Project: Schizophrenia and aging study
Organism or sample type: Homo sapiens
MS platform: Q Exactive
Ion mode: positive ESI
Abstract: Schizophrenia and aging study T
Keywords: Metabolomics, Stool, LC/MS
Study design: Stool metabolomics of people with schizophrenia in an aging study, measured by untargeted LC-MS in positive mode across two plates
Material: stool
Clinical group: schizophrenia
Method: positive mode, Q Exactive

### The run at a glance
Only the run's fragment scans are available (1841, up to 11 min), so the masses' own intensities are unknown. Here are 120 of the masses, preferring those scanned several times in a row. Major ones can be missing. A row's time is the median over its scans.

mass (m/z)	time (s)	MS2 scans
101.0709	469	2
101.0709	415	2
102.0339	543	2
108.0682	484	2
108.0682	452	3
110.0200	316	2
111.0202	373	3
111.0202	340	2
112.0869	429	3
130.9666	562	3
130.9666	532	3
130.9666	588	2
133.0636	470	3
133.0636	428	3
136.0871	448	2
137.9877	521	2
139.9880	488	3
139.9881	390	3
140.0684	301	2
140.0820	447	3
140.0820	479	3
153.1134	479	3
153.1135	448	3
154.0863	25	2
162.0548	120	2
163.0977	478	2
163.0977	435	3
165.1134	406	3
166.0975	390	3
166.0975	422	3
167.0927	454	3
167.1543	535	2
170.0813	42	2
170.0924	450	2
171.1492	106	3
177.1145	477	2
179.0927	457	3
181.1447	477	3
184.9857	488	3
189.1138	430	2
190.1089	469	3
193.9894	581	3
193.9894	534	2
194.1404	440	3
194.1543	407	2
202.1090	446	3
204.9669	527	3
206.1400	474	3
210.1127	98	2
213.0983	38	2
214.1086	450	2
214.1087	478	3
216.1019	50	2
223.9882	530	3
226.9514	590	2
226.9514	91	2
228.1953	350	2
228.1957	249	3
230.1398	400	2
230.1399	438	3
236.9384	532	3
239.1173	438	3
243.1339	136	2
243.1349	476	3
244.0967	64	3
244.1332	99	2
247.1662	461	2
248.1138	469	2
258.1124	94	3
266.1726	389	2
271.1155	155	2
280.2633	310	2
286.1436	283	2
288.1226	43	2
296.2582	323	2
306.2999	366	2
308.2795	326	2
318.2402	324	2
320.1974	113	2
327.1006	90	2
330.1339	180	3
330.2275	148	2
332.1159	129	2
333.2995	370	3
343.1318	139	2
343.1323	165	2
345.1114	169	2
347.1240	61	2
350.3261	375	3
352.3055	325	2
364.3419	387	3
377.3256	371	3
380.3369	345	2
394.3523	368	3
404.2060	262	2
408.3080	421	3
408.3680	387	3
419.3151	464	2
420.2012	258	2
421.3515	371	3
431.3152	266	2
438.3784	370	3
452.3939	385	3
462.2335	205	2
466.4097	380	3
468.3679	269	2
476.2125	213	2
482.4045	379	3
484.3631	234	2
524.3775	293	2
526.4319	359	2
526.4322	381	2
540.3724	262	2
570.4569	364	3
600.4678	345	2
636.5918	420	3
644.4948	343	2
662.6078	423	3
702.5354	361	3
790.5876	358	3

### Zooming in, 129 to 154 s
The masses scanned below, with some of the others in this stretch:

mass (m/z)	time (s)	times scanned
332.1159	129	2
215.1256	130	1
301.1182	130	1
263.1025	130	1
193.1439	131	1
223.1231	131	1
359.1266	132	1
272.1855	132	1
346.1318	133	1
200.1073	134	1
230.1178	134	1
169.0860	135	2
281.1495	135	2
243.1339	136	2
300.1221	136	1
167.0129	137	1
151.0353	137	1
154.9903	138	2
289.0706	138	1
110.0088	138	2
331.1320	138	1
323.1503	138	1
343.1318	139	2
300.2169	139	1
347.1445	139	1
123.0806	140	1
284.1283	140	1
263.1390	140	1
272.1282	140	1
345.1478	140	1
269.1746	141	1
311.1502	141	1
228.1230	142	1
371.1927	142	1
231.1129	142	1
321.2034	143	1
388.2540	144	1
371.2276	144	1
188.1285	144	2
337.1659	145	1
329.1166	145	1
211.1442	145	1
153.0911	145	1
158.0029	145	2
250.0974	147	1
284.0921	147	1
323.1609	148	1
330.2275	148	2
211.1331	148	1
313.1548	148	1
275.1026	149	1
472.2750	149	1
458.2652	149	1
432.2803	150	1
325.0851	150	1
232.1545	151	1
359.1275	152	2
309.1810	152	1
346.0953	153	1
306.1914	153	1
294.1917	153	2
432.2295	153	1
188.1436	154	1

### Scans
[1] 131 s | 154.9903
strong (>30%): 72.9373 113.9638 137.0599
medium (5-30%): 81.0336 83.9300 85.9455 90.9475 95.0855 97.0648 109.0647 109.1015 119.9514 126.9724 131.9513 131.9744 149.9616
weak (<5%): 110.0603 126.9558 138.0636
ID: Reads as inorganic or metal-containing ion.

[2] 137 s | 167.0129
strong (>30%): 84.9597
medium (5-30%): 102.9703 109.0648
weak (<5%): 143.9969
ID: Reads as inorganic or metal-containing ion.

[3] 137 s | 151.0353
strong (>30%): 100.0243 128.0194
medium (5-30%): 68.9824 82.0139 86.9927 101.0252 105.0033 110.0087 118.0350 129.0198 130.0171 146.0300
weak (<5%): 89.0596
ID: Likely magnesium adduct ion: MgC5H7N2O2+.

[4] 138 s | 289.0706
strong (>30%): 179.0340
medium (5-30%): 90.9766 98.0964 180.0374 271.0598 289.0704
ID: Ion C15H13O6+, likely [M+H]+ of C15H12O6; structure open.
Peaks:
- 289.0704 C15H13O6+ precursor
- 271.0598 C15H11O5+ (loss of H2O)
- 179.0340 C9H7O4+ (loss of C6H6O2)

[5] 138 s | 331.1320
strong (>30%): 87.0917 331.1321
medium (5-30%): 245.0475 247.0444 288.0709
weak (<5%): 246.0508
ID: Tentative composition C14H23N2O5S+. This ion alone may not settle the call.
Peaks:
- 331.1321 C14H23N2O5S+ precursor
- 245.0475 C10H13O5S+ (loss of C4H10N2)
- 87.0917 C4H11N2+

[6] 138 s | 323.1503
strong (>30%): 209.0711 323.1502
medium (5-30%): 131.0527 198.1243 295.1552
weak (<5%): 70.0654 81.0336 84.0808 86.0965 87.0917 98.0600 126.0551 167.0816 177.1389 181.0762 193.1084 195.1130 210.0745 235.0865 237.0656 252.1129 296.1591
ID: Tentative composition C18H19N4O2+.
Peaks:
- 323.1502 C18H19N4O2+ precursor
- 295.1552 C17H19N4O+ (loss of CO)
- 252.1129 C15H14N3O+ (loss of C3H5NO)
- 237.0656 C14H9N2O2+ (loss of C4H10N2)
- 235.0865 C15H11N2O+ (loss of C3H8N2O)
- 209.0711 C13H9N2O+ (loss of C5H10N2O)
- 195.1130 C10H15N2O2+ (loss of C8H4N2)
- 193.1084 C9H13N4O+ (loss of C9H6O)
- 181.0762 C12H9N2+ (loss of C6H10N2O2)
- 167.0816 C8H11N2O2+ (loss of C10H8N2)
- 126.0551 C6H8NO2+ (loss of C12H11N3)
- 98.0600 C5H8NO+
- 87.0917 C4H11N2+
- 86.0965 C5H12N+
- 84.0808 C5H10N+
- 81.0336 C5H5O+
- 70.0654 C4H8N+

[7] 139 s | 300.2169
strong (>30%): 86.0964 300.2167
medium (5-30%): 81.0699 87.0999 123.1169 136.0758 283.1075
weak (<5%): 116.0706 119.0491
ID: Ion C16H30NO4+, likely [M+H]+ of C16H29NO4; structure open.
Peaks:
- 300.2167 C16H30NO4+ precursor
- 136.0758 C8H10NO+
- 123.1169 C9H15+ (loss of C7H15NO4)
- 119.0491 C8H7O+
- 116.0706 C5H10NO2+ (loss of C11H20O2)
- 86.0964 C5H12N+
- 81.0699 C6H9+
Chance of each structure for C16H29NO4 [M+H]+:
- CCN1C(C)(C)CC(OC(=O)CCC(=O)OC)CC1(C)C 31%
- CCN1C(C)(C)CC(OC(=O)CCCC(=O)O)CC1(C)C (in silico) 10%
- something else 59%

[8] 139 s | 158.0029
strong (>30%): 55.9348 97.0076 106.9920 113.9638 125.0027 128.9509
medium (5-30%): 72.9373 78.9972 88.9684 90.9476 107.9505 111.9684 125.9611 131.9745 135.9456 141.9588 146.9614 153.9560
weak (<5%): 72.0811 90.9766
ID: Likely iron adduct ion: FeC5H10O2+. This scan alone may not settle the call.

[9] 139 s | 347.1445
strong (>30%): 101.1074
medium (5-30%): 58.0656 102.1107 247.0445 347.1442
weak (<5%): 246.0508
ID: Tentative composition C18H22ClN4O+. What was isolated is the M+2 isotope of that ion.

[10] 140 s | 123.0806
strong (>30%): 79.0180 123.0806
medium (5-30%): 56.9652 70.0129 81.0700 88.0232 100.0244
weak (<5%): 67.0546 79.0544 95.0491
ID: Ion C8H11O+, likely [M+H]+ of C8H10O; structure open.

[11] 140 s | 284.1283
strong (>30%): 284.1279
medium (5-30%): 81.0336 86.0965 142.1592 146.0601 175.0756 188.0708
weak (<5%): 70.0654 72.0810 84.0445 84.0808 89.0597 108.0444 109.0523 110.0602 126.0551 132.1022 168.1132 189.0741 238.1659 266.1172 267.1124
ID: Tentative composition C17H18NO3+.
Peaks:
- 284.1279 C17H18NO3+ precursor
- 266.1172 C17H16NO2+ (loss of H2O)
- 188.0708 C11H10NO2+ (loss of C6H8O)
- 175.0756 C11H11O2+ (loss of C6H7NO)
- 146.0601 C9H8NO+ (loss of C8H10O2)
- 126.0551 C6H8NO2+ (loss of C11H10O)
- 110.0602 C6H8NO+ (loss of C11H10O2)
- 109.0523 C6H7NO+•
- 108.0444 C6H6NO+ (loss of C11H12O2)
- 86.0965 C5H12N+ (loss of C12H6O3)
- 84.0808 C5H10N+
- 84.0445 C4H6NO+
- 81.0336 C5H5O+
- 72.0810 C4H10N+
- 70.0654 C4H8N+

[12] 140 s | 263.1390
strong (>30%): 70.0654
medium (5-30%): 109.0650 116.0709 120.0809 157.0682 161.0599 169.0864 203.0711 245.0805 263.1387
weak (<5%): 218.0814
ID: Tentative composition C14H19N2O3+. Likely class: Carboxylic acids and derivatives.
Peaks:
- 263.1387 C14H19N2O3+ precursor
- 218.0814 C12H12NO3+ (loss of C2H7N)
- 203.0711 C12H11O3+ (loss of C2H8N2)
- 169.0864 C9H13O3+ (loss of C5H6N2)
- 161.0599 C10H9O2+ (loss of C4H10N2O)
- 120.0809 C8H10N+ (loss of C6H9NO3)
- 116.0709 C5H10NO2+ (loss of C9H9NO)
- 109.0650 C7H9O+ (loss of C7H10N2O2)
- 70.0654 C4H8N+ (loss of C10H11NO3)

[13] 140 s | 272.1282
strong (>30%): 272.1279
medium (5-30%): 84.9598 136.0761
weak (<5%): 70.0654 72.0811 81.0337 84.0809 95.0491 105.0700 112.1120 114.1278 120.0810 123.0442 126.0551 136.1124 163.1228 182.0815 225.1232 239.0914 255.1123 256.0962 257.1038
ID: Ion C16H18NO3+, likely [M+H]+ of C16H17NO3; structure open.
Peaks:
- 272.1279 C16H18NO3+ precursor
- 257.1038 C15H15NO3+•
- 256.0962 C15H14NO3+ (loss of CH4)
- 182.0815 C9H12NO3+ (loss of C7H6)
- 136.1124 C9H14N+ (loss of C7H4O3)
- 136.0761 C8H10NO+ (loss of C8H8O2)
- 126.0551 C6H8NO2+ (loss of C10H10O)
- 123.0442 C7H7O2+ (loss of C9H11NO)
- 120.0810 C8H10N+ (loss of C8H8O3)
- 105.0700 C8H9+ (loss of C8H9NO3)
- 95.0491 C6H7O+ (loss of C10H11NO2)
- 84.0809 C5H10N+ (loss of C11H8O3)
- 81.0337 C5H5O+ (loss of C11H13NO2)
- 72.0811 C4H10N+
- 70.0654 C4H8N+

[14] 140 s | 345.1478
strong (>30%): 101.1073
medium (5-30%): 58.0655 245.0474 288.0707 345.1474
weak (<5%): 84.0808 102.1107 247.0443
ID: Tentatively CN1CCN(C(=O)c2ccccc2Nc2ccc(Cl)cc2N)CC1 (C18H21ClN4O, [M+H]+). Likely class: Benzene and substituted derivatives.
Peaks:
- 345.1474 C18H22ClN4O+ precursor
- 245.0474 C13H10ClN2O+ (loss of C5H12N2)
- 101.1073 C5H13N2+
- 84.0808 C5H10N+
- 58.0655 C3H8N+
Chance of each structure for C18H21ClN4O [M+H]+:
- CN1CCN(C(=O)c2ccccc2Nc2ccc(Cl)cc2N)CC1 52%
- something else 48%

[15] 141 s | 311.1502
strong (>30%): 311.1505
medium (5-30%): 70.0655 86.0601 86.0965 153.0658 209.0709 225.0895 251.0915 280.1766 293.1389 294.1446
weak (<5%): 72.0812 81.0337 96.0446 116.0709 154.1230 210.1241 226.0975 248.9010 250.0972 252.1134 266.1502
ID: Precursor loses H2O to 293.1389. Fragments with one fitting formula: 153.0658 C7H9N2O2+, 116.0709 C5H10NO2+, 96.0446 C5H6NO+, 86.0965 C5H12N+, 86.0601 C4H8NO+, 81.0337 C5H5O+, 72.0812 C4H10N+, 70.0655 C4H8N+. Possible markers: 86.0965 (leucine or isoleucine immonium), 70.0655 (proline immonium).

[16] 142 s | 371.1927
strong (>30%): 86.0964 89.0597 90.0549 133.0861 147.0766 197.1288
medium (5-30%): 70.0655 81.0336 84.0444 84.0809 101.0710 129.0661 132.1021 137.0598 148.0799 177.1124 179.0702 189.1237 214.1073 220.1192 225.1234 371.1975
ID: Tentative formulas, best first: C16H27N4O6+, score 0.38. Fragments with one fitting formula: 147.0766 C5H11N2O3+, 137.0598 C8H9O2+, 133.0861 C6H13O3+, 132.1021 C6H14NO2+, 129.0661 C5H9N2O2+, 101.0710 C4H9N2O+, 90.0549 C3H8NO2+, 89.0597 C4H9O2+, 86.0964 C5H12N+, 84.0809 C5H10N+, 84.0444 C4H6NO+, 81.0336 C5H5O+, 70.0655 C4H8N+. Possible markers: 133.0861 (polyethylene glycol unit), 89.0597 (polyethylene glycol unit), 86.0964 (leucine or isoleucine immonium).

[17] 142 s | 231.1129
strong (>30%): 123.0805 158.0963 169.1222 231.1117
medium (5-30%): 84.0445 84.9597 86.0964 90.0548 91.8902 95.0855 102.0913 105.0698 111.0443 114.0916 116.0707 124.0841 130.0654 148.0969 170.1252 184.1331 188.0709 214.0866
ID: Tentative composition C13H15N2O2+.
Peaks:
- 231.1117 C13H15N2O2+ precursor
- 214.0866 C13H12NO2+ (loss of NH3)
- 188.0709 C11H10NO2+ (loss of C2H5N)
- 158.0963 C11H12N+ (loss of C2H3NO2)
- 130.0654 C9H8N+ (loss of C4H7NO2)
- 123.0805 C8H11O+ (loss of C5H4N2O)
- 116.0707 C5H10NO2+ (loss of C8H5N)
- 111.0443 C6H7O2+ (loss of C7H8N2)
- 105.0698 C8H9+ (loss of C5H6N2O2)
- 95.0855 C7H11+ (loss of C6H4N2O2)
- 90.0548 C3H8NO2+ (loss of C10H7N)
- 84.0445 C4H6NO+ (loss of C9H9NO)

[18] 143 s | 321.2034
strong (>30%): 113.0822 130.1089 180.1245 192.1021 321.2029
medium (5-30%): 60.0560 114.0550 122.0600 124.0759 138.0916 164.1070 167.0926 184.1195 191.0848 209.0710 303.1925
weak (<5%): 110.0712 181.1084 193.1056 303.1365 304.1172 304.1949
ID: Tentative composition C15H25N6O2+.
Peaks:
- 321.2029 C15H25N6O2+ precursor
- 303.1925 C15H23N6O+ (loss of H2O)
- 192.1021 C11H14NO2+ (loss of C4H11N5)
- 184.1195 C7H14N5O+ (loss of C8H11NO)
- 181.1084 C8H13N4O+ (loss of C7H12N2O)
- 180.1245 C8H14N5+ (loss of C7H11NO2)
- 167.0926 C7H11N4O+ (loss of C8H14N2O)
- 164.1070 C10H14NO+ (loss of C5H11N5O)
- 138.0916 C8H12NO+ (loss of C7H13N5O)
- 124.0759 C7H10NO+ (loss of C8H15N5O)
- 122.0600 C7H8NO+ (loss of C8H17N5O)
- 114.0550 C5H8NO2+
- 113.0822 C4H9N4+
- 110.0712 C5H8N3+

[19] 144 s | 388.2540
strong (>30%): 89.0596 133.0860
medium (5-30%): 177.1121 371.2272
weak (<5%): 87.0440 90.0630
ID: [M+NH4]+ of C16H34O9, probably Octaethylene glycol, OCCOCCOCCOCCOCCOCCOCCOCCO. Likely class: Organooxygen compounds.
Peaks:
- 371.2272 C16H35O9+ (loss of NH3)
- 177.1121 C8H17O4+
- 133.0860 C6H13O3+
- 89.0596 C4H9O2+
- 87.0440 C4H7O2+
Chance of each structure for C16H34O9 [M+NH4]+:
- Octaethylene glycol, OCCOCCOCCOCCOCCOCCOCCOCCO 90%
- something else 10%

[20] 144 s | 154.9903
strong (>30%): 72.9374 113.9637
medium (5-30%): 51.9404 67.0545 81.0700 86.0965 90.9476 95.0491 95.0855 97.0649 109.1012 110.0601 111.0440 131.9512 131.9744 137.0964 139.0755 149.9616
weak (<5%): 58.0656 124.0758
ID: Likely iron adduct ion: FeC4H7N2O+.

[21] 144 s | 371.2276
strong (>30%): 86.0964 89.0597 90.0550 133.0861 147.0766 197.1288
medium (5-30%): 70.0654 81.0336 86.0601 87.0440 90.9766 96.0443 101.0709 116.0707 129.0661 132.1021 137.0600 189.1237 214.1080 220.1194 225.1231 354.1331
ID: Comes out with scan 19, and the two masses fit one molecule, C16H34O9, as [M+NH4]+ there and [M+H]+ here. From this scan alone: Fragments with one fitting formula: 147.0766 C5H11N2O3+, 137.0600 C8H9O2+, 133.0861 C6H13O3+, 132.1021 C6H14NO2+, 129.0661 C5H9N2O2+, 116.0707 C5H10NO2+, 101.0709 C4H9N2O+, 96.0443 C5H6NO+, 90.0550 C3H8NO2+, 89.0597 C4H9O2+, 87.0440 C4H7O2+, 86.0964 C5H12N+, 86.0601 C4H8NO+, 81.0336 C5H5O+, 70.0654 C4H8N+. Possible markers: 133.0861 (polyethylene glycol unit), 89.0597 (polyethylene glycol unit), 86.0964 (leucine or isoleucine immonium).

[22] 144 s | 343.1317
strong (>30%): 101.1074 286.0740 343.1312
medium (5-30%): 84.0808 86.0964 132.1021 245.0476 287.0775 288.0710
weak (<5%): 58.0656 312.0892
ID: Ion C18H20ClN4O+, likely [M+H]+ of C18H19ClN4O; structure open.
Peaks:
- 343.1312 C18H20ClN4O+ precursor
- 312.0892 C17H15ClN3O+ (loss of CH5N)
- 286.0740 C15H13ClN3O+ (loss of C3H7N)
- 245.0476 C13H10ClN2O+ (loss of C5H10N2)
- 101.1074 C5H13N2+
- 86.0964 C5H12N+
- 84.0808 C5H10N+
- 58.0656 C3H8N+

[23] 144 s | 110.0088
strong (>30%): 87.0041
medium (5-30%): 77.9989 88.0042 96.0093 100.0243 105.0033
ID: Likely magnesium adduct ion: MgC3H4NO2+.

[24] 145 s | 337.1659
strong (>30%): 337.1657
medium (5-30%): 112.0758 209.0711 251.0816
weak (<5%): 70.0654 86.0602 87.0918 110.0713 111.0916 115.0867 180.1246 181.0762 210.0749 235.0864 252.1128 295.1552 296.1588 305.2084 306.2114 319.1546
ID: Tentative composition C19H21N4O2+.
Peaks:
- 337.1657 C19H21N4O2+ precursor
- 319.1546 C19H19N4O+ (loss of H2O)
- 295.1552 C17H19N4O+ (loss of C2H2O)
- 252.1128 C15H14N3O+ (loss of C4H7NO)
- 251.0816 C15H11N2O2+ (loss of C4H10N2)
- 235.0864 C15H11N2O+ (loss of C4H10N2O)
- 209.0711 C13H9N2O+ (loss of C6H12N2O)
- 181.0762 C12H9N2+ (loss of C7H12N2O2)
- 115.0867 C5H11N2O+
- 112.0758 C6H10NO+
- 111.0916 C6H11N2+
- 110.0713 C5H8N3+
- 87.0918 C4H11N2+
- 86.0602 C4H8NO+
- 70.0654 C4H8N+
Chance of each structure for C19H20N4O2 [M+H]+:
- CC(=O)N1CCN(C2=NC(=C3CC=Cc4ccccc43)C(=O)N2)CC1 9%
- CC(=O)N1CCN(C2=NC(=C3C=CCc4ccccc43)C(=O)N2)CC1 8%
- Cc1cccc(-n2ccc(C#N)c2C(=O)N2CCC(C(N)=O)CC2)c1 5%
- CC(=O)N1CCN(C(=O)c2c(C#N)ccn2-c2cccc(C)c2)CC1 3%
- something else 75%

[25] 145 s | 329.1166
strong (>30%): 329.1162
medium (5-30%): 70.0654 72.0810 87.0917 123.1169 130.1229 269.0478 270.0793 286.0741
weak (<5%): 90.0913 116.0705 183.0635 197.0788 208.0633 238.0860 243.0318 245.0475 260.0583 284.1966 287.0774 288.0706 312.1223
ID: Ion C17H18ClN4O+, likely [M+H]+ of C17H17ClN4O; structure open. Likely class: Benzodiazepines. This scan alone may not settle the call.
Peaks:
- 329.1162 C17H18ClN4O+ precursor
- 286.0741 C15H13ClN3O+ (loss of C2H5N)
- 270.0793 C15H13ClN3+ (loss of C2H5NO)
- 269.0478 C15H10ClN2O+ (loss of C2H8N2)
- 260.0583 C13H11ClN3O+ (loss of C4H7N)
- 245.0475 C13H10ClN2O+ (loss of C4H8N2)
- 243.0318 C13H8ClN2O+ (loss of C4H10N2)
- 208.0633 C10H11ClN3+ (loss of C7H7NO)
- 123.1169 C9H15+
- 90.0913 C4H12NO+
- 87.0917 C4H11N2+
- 72.0810 C4H10N+
- 70.0654 C4H8N+

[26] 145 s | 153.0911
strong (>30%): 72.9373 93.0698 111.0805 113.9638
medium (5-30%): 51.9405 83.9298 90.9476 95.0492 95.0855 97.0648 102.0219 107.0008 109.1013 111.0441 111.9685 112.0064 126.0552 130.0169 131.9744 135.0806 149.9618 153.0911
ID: The ion is C9H13O2+. This scan alone may not settle the call. Some main peaks are unassigned, so the spectrum may be mixed.

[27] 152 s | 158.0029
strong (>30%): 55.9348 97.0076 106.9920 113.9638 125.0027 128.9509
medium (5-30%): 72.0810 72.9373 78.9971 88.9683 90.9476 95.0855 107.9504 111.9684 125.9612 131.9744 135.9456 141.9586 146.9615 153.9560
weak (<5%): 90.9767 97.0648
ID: Likely iron adduct ion: FeC5H10O2+. This scan alone may not settle the call.

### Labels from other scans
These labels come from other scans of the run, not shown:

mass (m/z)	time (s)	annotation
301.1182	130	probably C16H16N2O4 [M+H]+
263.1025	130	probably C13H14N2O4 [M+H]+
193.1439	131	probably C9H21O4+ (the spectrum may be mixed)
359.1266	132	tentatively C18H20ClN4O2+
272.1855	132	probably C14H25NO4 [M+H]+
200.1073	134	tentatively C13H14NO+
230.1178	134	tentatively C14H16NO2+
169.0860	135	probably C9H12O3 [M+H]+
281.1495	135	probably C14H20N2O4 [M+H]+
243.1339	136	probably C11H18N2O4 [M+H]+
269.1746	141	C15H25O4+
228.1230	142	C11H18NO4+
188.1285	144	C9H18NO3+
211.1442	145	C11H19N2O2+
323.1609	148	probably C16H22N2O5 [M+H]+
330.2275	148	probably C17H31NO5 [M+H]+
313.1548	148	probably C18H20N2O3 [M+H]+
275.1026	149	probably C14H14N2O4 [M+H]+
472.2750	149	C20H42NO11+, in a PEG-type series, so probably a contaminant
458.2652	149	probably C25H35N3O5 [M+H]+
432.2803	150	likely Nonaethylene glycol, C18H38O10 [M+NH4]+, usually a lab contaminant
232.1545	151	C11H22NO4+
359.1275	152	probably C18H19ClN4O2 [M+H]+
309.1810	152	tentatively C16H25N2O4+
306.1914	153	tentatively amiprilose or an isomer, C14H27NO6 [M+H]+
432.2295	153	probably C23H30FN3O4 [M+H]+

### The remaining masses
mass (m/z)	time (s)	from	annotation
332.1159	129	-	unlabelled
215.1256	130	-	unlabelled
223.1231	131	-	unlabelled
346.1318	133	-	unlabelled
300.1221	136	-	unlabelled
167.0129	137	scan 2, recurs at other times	probably an inorganic or metal-containing ion (perhaps background, or a peak's tail)
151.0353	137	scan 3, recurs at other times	probably a magnesium adduct ion (perhaps background, or a peak's tail)
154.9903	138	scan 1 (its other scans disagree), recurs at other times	probably an inorganic or metal-containing ion (perhaps background, or a peak's tail)
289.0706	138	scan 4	probably C15H12O6 [M+H]+
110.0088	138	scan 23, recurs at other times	probably a magnesium adduct ion (perhaps background, or a peak's tail)
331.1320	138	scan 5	tentatively C14H23N2O5S+
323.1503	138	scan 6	tentatively C18H19N4O2+
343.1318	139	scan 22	probably C18H19ClN4O [M+H]+
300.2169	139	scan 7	probably C16H29NO4 [M+H]+
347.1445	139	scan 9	perhaps an isotope peak of C18H22ClN4O+
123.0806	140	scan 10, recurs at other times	probably C8H10O [M+H]+ (perhaps background, or a peak's tail)
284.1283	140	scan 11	tentatively C17H18NO3+
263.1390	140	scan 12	tentatively C14H19N2O3+
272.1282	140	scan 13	probably C16H17NO3 [M+H]+
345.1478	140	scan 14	tentatively CN1CCN(C(=O)c2ccccc2Nc2ccc(Cl)cc2N)CC1, C18H21ClN4O [M+H]+
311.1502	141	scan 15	unlabelled
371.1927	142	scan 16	unlabelled
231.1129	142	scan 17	tentatively C13H15N2O2+
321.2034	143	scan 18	tentatively C15H25N6O2+
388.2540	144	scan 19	likely Octaethylene glycol, C16H34O9 [M+NH4]+, usually a lab contaminant
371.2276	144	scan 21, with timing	probably [M+H]+ of the molecule that gives 388.2540 (likely Octaethylene glycol), usually a lab contaminant
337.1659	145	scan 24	tentatively C19H21N4O2+
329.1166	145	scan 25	probably C17H17ClN4O [M+H]+
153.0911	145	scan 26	probably C9H13O2+ (the spectrum may be mixed)
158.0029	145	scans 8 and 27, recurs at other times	probably an iron adduct ion (perhaps background, or a peak's tail)
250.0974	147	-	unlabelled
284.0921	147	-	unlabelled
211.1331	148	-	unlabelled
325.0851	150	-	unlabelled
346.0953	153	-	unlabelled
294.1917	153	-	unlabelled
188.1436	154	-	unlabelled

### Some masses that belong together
- At 144 s, 2 masses probably come from one molecule, likely Octaethylene glycol (C16H34O9), usually a lab contaminant: 388.2540 [M+NH4]+ and 371.2276 [M+H]+.